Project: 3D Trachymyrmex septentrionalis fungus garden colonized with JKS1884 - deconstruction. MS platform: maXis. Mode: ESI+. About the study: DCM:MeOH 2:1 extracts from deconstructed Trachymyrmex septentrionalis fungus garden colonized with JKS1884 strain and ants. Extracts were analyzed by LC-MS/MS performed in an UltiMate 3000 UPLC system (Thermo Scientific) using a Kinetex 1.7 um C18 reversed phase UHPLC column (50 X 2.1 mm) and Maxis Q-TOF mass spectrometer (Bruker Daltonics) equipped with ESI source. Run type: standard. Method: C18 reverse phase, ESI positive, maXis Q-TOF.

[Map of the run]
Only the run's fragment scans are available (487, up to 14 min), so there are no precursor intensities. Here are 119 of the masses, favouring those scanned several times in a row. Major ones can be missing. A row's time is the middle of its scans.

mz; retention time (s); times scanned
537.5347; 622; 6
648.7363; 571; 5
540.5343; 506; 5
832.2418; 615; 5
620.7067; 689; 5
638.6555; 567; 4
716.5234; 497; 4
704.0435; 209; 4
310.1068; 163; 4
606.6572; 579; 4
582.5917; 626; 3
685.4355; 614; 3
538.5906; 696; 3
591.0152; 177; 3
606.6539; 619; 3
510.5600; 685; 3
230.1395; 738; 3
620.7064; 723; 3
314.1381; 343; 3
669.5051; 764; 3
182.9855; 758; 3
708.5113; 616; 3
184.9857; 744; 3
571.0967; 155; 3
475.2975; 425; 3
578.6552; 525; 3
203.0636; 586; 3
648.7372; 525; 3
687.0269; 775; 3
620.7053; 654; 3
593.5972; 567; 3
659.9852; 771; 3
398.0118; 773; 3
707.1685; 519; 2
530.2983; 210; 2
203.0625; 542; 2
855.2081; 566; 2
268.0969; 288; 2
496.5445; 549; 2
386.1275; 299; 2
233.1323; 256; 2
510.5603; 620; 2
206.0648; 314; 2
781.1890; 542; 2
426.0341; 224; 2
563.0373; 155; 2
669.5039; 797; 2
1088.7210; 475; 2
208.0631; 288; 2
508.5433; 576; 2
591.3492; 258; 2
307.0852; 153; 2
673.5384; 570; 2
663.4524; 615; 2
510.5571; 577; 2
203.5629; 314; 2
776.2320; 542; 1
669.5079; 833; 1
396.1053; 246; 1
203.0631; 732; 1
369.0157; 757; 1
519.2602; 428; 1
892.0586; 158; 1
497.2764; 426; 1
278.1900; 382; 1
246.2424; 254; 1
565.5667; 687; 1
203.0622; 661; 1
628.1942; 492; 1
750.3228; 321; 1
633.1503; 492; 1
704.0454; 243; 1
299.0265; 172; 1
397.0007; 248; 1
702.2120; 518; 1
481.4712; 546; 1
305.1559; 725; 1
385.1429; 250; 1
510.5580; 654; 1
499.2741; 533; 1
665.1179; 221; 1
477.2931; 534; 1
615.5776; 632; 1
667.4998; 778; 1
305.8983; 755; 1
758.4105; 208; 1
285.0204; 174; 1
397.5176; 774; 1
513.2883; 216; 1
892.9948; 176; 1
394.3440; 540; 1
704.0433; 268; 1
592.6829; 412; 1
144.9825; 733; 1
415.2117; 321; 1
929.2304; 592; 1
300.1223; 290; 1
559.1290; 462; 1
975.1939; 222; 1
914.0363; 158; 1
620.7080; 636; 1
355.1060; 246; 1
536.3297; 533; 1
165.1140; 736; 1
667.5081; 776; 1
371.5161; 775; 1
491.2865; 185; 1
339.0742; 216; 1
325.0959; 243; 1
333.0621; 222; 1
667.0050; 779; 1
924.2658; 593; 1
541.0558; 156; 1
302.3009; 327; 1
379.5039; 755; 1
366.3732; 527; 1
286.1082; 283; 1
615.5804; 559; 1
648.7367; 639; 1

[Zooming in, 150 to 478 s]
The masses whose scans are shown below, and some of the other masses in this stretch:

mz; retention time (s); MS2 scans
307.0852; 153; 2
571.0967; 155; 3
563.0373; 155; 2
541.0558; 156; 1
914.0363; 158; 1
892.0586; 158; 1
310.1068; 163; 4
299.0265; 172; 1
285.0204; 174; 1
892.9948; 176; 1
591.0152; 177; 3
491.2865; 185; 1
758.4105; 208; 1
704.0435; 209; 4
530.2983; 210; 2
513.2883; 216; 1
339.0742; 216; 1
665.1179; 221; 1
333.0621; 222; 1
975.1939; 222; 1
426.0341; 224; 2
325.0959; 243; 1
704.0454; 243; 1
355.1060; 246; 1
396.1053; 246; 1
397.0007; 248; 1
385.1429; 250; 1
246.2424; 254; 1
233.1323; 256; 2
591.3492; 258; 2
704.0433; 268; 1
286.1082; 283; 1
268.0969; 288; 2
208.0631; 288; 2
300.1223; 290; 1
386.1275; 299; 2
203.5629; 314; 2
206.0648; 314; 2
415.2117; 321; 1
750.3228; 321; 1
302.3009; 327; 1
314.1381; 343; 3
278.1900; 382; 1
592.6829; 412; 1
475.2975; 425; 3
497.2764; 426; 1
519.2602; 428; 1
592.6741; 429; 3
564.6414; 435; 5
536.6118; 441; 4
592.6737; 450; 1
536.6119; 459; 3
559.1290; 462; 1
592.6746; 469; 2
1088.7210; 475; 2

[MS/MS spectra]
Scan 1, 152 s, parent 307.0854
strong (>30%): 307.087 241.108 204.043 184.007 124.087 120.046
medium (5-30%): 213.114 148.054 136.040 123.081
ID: Likely Cc1cc(C)nc(NS(=O)(=O)c2ccc(NC=O)cc2)n1 (C13H14N4O3S, [M+H]+). Class: Benzene and substituted derivatives.
Peaks:
  307.087 precursor
  241.108 C13H13N4O+
  213.114 C12H13N4+
  184.007 C7H6NO3S+
  148.054 C4H10N3OS+
  136.040 C7H6NO2+
  124.087 C6H10N3+
  123.081 C8H11O+
  120.046 C7H6NO+
Ranked candidates for C13H14N4O3S [M+H]+:
  0.71 Cc1cc(C)nc(NS(=O)(=O)c2ccc(NC=O)cc2)n1
  0.29 something else

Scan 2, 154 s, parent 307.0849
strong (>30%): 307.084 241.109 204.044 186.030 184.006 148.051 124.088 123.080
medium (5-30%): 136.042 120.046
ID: Likely Cc1cc(C)nc(NS(=O)(=O)c2ccc(NC=O)cc2)n1 (C13H14N4O3S, [M+H]+). Class: Benzene and substituted derivatives.
Peaks:
  307.084 precursor
  241.109 C13H13N4O+
  204.044 C6H10N3O3S+
  184.006 C7H6NO3S+
  148.051 C7H6N3O+
  124.088 C6H10N3+
  123.080 C8H11O+
Ranked candidates for C13H14N4O3S [M+H]+:
  0.71 Cc1cc(C)nc(NS(=O)(=O)c2ccc(NC=O)cc2)n1
  0.29 something else

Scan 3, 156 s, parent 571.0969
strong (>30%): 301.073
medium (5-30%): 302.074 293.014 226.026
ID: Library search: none. Formula candidates: C29H19N2O11+ 0.12.

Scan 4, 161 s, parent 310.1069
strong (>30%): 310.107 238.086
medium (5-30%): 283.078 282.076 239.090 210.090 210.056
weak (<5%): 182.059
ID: Best ion formula, uncertain: C18H16NO4+.
Peaks:
  310.107 precursor
  282.076 C16H12NO4+
  238.086 C15H12NO2+
  210.056 C13H8NO2+
  182.059 C12H8NO+

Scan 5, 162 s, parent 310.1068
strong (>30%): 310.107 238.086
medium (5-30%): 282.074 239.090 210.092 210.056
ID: Best ion formula, uncertain: C18H16NO4+.
Peaks:
  310.107 precursor
  238.086 C15H12NO2+
  210.092 C14H12NO+
  210.056 C13H8NO2+

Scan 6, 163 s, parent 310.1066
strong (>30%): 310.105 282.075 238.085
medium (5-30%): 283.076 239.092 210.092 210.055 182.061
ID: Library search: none. Formula candidates: C10H20N3O6S+ 0.11.

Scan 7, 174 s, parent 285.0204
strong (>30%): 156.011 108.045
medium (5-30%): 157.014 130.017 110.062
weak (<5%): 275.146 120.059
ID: Likely Sulfachloropyridazine, Nc1ccc(S(=O)(=O)Nc2ccc(Cl)nn2)cc1 (C10H9ClN4O2S, [M+H]+). Class: Benzene and substituted derivatives.
Peaks:
  156.011 C6H6NO2S+
  130.017 C4H5ClN3+
  108.045 C6H6NO+
Ranked candidates for C10H9ClN4O2S [M+H]+:
  0.88 Sulfachloropyridazine, Nc1ccc(S(=O)(=O)Nc2ccc(Cl)nn2)cc1
  0.04 Sulfaclozine, Nc1ccc(S(=O)(=O)Nc2cncc(Cl)n2)cc1
  0.08 something else

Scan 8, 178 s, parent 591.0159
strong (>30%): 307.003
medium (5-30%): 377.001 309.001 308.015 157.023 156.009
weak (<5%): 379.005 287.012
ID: Elutes with scan 7, and the two masses fit one molecule, C10H9ClN4O2S, as [M+H]+ there and [2M+Na]+ here. The ion is then C20H18Cl2N8NaO4S2+.

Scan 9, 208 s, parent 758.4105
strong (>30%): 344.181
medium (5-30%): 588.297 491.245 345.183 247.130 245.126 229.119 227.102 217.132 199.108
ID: Ion C37H56N7O10+, likely [M+H]+ of C37H55N7O10; structure open. Class: Carboxylic acids and derivatives.
Peaks:
  199.108 C9H15N2O3+
Ranked candidates for C37H55N7O10 [M+H]+:
  0.22 CC(NC(=O)C(N)C(C)C)C(=O)N1CCCC1C(=O)NC(Cc1ccccc1)C(=O)N1CCCC1C(=O)NC(CCC(=O)O)C(=O)NC(C(=O)O)C(C)C (in silico)
  0.78 something else

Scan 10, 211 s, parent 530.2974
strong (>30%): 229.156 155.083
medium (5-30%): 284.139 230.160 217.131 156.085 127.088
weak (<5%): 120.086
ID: [M+H]+ of C27H39N5O6; a weak lead is CCC(C)C(NC(=O)C1CCCN1C(=O)C(Cc1ccccc1)NC(=O)C1CCCN1C(=O)CN)C(=O)O or something close to it. Class: Polypeptides. A better scan would help confirm this.
Peaks:
  284.139 C16H18N3O2+
  229.156 C11H21N2O3+
  217.131 C8H17N4O3+
  155.083 C7H11N2O2+
Ranked candidates for C27H39N5O6 [M+H]+:
  0.16 CCC(C)C(NC(=O)C1CCCN1C(=O)C(Cc1ccccc1)NC(=O)C1CCCN1C(=O)CN)C(=O)O
  0.10 CC(C)CC(NC(=O)C1CCCN1C(=O)C(Cc1ccccc1)NC(=O)C1CCCN1C(=O)CN)C(=O)O
  0.74 something else

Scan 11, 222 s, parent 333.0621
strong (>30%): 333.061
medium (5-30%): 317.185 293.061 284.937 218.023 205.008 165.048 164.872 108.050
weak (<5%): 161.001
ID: Composition C12H14N4NaO4S+; not identified further. This ion alone may not settle the call.

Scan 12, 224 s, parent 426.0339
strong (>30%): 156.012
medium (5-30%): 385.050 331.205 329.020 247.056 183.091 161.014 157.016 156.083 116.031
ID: Ion C15H16N5O4S3+, likely [M+H]+ of C15H15N5O4S3; structure open. Class: Benzene and substituted derivatives. A better scan would help confirm this.
Peaks:
  329.020 C11H13N4O2S3+
  156.012 C6H6NO2S+
Ranked candidates for C15H15N5O4S3 [M+H]+:
  0.20 Cc1nnc(NS(=O)(=O)c2ccc(NS(=O)(=O)c3ccc(N)cc3)cc2)s1 (in silico)
  0.80 something else

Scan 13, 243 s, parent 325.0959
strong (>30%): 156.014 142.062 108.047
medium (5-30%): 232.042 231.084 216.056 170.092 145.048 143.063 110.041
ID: Ion C13H17N4O4S+, likely [M+H]+ of C13H16N4O4S; structure open.

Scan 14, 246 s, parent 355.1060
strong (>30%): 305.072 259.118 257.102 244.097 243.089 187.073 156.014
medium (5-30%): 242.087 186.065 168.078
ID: Ion C14H19N4O5S+, likely [M+H]+ of C14H18N4O5S; structure open. A better scan would help confirm this.
Peaks:
  305.072 C13H13N4O3S+
  259.118 C10H17N3O5+•
  257.102 C10H15N3O5+•
  244.097 C12H12N4O2+•
  243.089 C12H11N4O2+
  186.065 C7H10N2O4+•
  168.078 C7H10N3O2+

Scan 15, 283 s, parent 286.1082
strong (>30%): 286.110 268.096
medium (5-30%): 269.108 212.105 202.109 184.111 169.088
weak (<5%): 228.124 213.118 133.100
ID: Likely Coumarin 343, O=C(O)c1cc2cc3c4c(c2oc1=O)CCCN4CCC3 (C16H15NO4, [M+H]+).
Peaks:
  286.110 precursor
  268.096 C16H14NO3+
Ranked candidates for C16H15NO4 [M+H]+:
  0.72 Coumarin 343, O=C(O)c1cc2cc3c4c(c2oc1=O)CCCN4CCC3
  0.28 something else

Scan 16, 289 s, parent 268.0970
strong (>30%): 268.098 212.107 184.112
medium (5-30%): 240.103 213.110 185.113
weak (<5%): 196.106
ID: Appears at about the same time as scan 15, and the two masses fit one molecule, C16H15NO4, as [M+H]+ there and [M+H-H2O]+ here. The ion is then C16H14NO3+.
Peaks:
  268.098 precursor
  240.103 C15H14NO2+
  212.107 C14H14NO+
  184.112 C13H14N+

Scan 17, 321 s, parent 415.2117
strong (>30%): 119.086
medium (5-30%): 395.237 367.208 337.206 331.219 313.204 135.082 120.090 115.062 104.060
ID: Best ion formula, uncertain: C24H31O6+.
Peaks:
  119.086 C9H11+
Ranked candidates for C24H30O6 [M+H]+:
  0.18 Austinoneol, C=C1C2(C)CC3=C(C)C4(C=CC(=O)OC4(C)C)CCC3(C)C1(C(=O)OC)C(=O)C2O
  0.04 Dimethyldibenzylidene sorbitol, Cc1ccc(C2OC3COC(c4ccc(C)c(C)c4)OC3C(C(O)CO)O2)cc1C
  0.78 something else

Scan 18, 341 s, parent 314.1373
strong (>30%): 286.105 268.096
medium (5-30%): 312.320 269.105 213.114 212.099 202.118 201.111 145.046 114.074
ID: Likely Coumarin 314, CCOC(=O)c1cc2cc3c4c(c2oc1=O)CCCN4CCC3 (C18H19NO4, [M+H]+). Class: Coumarins and derivatives.
Peaks:
  269.105 C16H15NO3+•
  268.096 C16H14NO3+
Ranked candidates for C18H19NO4 [M+H]+:
  0.84 Coumarin 314, CCOC(=O)c1cc2cc3c4c(c2oc1=O)CCCN4CCC3
  0.16 something else

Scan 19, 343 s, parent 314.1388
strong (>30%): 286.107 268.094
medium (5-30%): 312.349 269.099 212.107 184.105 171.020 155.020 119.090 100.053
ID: Composition C18H20NO4+; not identified further. A better scan would help confirm this.

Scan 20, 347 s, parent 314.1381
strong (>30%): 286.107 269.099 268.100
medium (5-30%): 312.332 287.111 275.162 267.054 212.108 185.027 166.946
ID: Composition C18H20NO4+; not identified further. A better scan would help confirm this. Much of the strong signal is not assigned to this ion.

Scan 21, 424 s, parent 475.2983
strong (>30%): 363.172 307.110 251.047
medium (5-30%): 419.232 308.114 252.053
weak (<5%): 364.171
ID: Ion C28H44O4P+, likely [M+H]+ of C28H43O4P; structure open. Class: Organic phosphoric acids and derivatives.
Peaks:
  363.172 C20H28O4P+
  307.110 C16H20O4P+
  251.047 C12H12O4P+

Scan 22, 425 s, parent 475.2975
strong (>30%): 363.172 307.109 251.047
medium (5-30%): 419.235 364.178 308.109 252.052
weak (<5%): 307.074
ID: Ion C28H44O4P+, likely [M+H]+ of C28H43O4P; structure open.
Peaks:
  419.235 C24H36O4P+
  363.172 C20H28O4P+
  307.109 C16H20O4P+
  251.047 C12H12O4P+

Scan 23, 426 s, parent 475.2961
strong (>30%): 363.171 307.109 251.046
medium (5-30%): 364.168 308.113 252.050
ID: Ion C28H44O4P+, likely [M+H]+ of C28H43O4P; structure open.
Peaks:
  363.171 C20H28O4P+
  307.109 C16H20O4P+
  251.046 C12H12O4P+

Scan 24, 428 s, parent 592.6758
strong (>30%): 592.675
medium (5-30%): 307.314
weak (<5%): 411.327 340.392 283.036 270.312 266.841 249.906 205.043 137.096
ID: Best ion formula, uncertain: C41H86N+. A better scan would help confirm this.

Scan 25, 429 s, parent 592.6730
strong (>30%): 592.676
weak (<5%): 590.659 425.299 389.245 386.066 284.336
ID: Best ion formula, uncertain: C41H86N+. A better scan would help confirm this.

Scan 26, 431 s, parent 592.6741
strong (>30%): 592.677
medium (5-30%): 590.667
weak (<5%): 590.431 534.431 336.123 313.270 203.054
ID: Best ion formula, uncertain: C41H86N+. A better scan would help confirm this.

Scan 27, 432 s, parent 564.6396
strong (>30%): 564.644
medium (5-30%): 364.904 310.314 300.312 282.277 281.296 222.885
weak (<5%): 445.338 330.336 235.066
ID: Best ion formula, uncertain: C39H82N+. A better scan would help confirm this.

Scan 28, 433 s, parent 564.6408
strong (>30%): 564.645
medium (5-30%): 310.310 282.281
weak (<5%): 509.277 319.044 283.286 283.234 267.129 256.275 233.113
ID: Best ion formula, uncertain: C39H82N+. A better scan would help confirm this.

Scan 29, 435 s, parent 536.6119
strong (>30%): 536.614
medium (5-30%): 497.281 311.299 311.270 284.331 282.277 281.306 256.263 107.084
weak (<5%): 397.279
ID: Best ion formula, uncertain: C37H78N+. A better scan would help confirm this.

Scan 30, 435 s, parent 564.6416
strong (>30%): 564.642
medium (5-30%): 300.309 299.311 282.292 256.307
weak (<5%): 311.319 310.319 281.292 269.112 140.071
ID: Best ion formula, uncertain: C39H82N+. A better scan would help confirm this.

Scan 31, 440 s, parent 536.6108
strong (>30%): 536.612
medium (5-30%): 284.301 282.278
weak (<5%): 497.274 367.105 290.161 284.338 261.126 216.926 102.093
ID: Best ion formula, uncertain: C37H78N+. A better scan would help confirm this.

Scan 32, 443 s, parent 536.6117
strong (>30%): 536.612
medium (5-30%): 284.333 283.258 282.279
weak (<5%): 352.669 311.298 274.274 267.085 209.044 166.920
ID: Composition C37H78N+; not identified further. A better scan would help confirm this.

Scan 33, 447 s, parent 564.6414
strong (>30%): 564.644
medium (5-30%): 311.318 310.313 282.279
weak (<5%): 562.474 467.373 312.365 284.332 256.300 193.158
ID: Best ion formula, uncertain: C39H82N+. A better scan would help confirm this.

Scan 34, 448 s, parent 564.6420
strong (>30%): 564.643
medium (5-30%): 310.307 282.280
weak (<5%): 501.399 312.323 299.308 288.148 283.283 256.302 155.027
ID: Best ion formula, uncertain: C39H82N+. A better scan would help confirm this.

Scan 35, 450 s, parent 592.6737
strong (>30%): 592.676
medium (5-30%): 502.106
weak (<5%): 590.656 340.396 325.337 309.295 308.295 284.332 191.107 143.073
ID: Composition C41H86N+; not identified further. A better scan would help confirm this.

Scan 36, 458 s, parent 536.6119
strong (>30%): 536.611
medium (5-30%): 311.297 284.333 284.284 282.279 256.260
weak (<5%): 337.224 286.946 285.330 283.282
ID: Best ion formula, uncertain: C37H78N+. A better scan would help confirm this.

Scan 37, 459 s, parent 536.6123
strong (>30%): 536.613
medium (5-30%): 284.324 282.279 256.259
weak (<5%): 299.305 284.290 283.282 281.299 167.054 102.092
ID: Best ion formula, uncertain: C37H78N+. A better scan would help confirm this.

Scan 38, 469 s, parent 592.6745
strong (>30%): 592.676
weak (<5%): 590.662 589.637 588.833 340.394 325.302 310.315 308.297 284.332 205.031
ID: Composition C41H86N+; not identified further.

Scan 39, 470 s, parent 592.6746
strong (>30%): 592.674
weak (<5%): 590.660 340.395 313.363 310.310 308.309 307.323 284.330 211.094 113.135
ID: Composition C41H86N+; not identified further. A better scan would help confirm this.

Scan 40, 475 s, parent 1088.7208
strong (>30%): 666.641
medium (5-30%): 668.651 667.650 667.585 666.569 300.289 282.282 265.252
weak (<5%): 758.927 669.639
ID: Best ion formula, uncertain: C54H107NO18P+.
Peaks:
  669.639 C42H85O5+
  667.585 C41H79O6+
  666.641 C42H84NO4+
  666.569 C40H76NO6+
  300.289 C18H38NO2+
  265.252 C18H33O+
Ranked candidates for C54H106NO18P [M+H]+:
  0.18 MIPC t18:0/24:0, CCCCCCCCCCCCCCCCCCCCCCC(O)C(=O)NC(COP(=O)(O)OC1C(O)C(O)C(O)C(O)C1OC1OC(CO)C(O)C(O)C1O)C(O)C(O)CCCCCCCCCCCCCC
  0.82 something else

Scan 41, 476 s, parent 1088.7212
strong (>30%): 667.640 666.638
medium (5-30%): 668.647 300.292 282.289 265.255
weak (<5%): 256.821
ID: Best ion formula, uncertain: C54H107NO18P+. Class: Sphingolipids.
Peaks:
  666.638 C42H84NO4+
  300.292 C18H38NO2+
  265.255 C18H33O+
Ranked candidates for C54H106NO18P [M+H]+:
  0.18 MIPC t18:0/24:0, CCCCCCCCCCCCCCCCCCCCCCC(O)C(=O)NC(COP(=O)(O)OC1C(O)C(O)C(O)C(O)C1OC1OC(CO)C(O)C(O)C1O)C(O)C(O)CCCCCCCCCCCCCC
  0.82 something else

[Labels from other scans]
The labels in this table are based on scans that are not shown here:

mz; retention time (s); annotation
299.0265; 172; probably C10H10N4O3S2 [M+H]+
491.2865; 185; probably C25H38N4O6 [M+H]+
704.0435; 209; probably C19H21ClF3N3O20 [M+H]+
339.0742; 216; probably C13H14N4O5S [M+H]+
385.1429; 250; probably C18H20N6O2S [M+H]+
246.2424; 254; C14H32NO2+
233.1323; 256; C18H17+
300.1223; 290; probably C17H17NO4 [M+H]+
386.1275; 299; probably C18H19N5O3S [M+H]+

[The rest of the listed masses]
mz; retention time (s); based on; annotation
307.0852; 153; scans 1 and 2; likely Cc1cc(C)nc(NS(=O)(=O)c2ccc(NC=O)cc2)n1, C13H14N4O3S [M+H]+
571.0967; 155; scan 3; unknown
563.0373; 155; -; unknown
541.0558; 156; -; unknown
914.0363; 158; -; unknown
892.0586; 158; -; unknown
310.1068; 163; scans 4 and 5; tentatively C18H16NO4+
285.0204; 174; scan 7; likely Sulfachloropyridazine, C10H9ClN4O2S [M+H]+, often an added standard
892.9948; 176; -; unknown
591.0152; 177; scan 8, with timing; probably [2M+Na]+ of the molecule that gives 285.0204 (likely Sulfachloropyridazine), often an added standard
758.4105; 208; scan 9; probably C37H55N7O10 [M+H]+
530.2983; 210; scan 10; tentatively CCC(C)C(NC(=O)C1CCCN1C(=O)C(Cc1ccccc1)NC(=O)C1CCCN1C(=O)CN)C(=O)O or an isomer, C27H39N5O6 [M+H]+
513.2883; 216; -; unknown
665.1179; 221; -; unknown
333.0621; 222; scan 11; probably C12H14N4NaO4S+
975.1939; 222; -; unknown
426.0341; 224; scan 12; probably C15H15N5O4S3 [M+H]+
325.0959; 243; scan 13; probably C13H16N4O4S [M+H]+
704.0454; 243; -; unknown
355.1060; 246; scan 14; probably C14H18N4O5S [M+H]+
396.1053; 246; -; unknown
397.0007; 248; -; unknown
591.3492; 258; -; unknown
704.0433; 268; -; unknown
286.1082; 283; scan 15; likely Coumarin 343, C16H15NO4 [M+H]+, usually a lab contaminant
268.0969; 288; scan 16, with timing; probably [M+H-H2O]+ of the molecule that gives 286.1082 (likely Coumarin 343), usually a lab contaminant
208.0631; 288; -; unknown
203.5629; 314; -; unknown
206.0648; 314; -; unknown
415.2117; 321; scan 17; tentatively C24H31O6+
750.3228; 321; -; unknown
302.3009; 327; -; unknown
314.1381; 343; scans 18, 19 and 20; likely Coumarin 314, C18H19NO4 [M+H]+, usually a lab contaminant
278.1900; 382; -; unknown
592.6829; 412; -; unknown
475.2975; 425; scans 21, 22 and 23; probably C28H43O4P [M+H]+
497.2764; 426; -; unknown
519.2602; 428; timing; probably [M+2Na-H]+ of the molecule that gives 475.2975 (C28H43O4P)
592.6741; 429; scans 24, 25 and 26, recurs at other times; tentatively C41H86N+ (perhaps background, or a peak's tail)
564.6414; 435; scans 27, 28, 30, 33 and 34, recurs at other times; tentatively C39H82N+ (perhaps background, or a peak's tail)
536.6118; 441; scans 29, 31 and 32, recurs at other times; tentatively C37H78N+ (perhaps background, or a peak's tail)
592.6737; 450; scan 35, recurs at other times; probably C41H86N+ (perhaps background, or a peak's tail)
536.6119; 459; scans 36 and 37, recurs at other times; tentatively C37H78N+ (perhaps background, or a peak's tail)
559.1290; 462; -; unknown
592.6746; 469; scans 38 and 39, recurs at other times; probably C41H86N+ (perhaps background, or a peak's tail)
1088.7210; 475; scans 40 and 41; tentatively C54H107NO18P+

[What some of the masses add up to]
- At 174 s, 2 masses probably come from one molecule, likely Sulfachloropyridazine (C10H9ClN4O2S), often an added standard: 285.0204 [M+H]+ and 591.0152 [2M+Na]+.
- At 283 s, 2 masses probably come from one molecule, likely Coumarin 343 (C16H15NO4), usually a lab contaminant: 286.1082 [M+H]+ and 268.0969 [M+H-H2O]+.
- At 425 s, 2 masses probably come from one molecule, C28H43O4P: 475.2975 [M+H]+ and 519.2602 [M+2Na-H]+.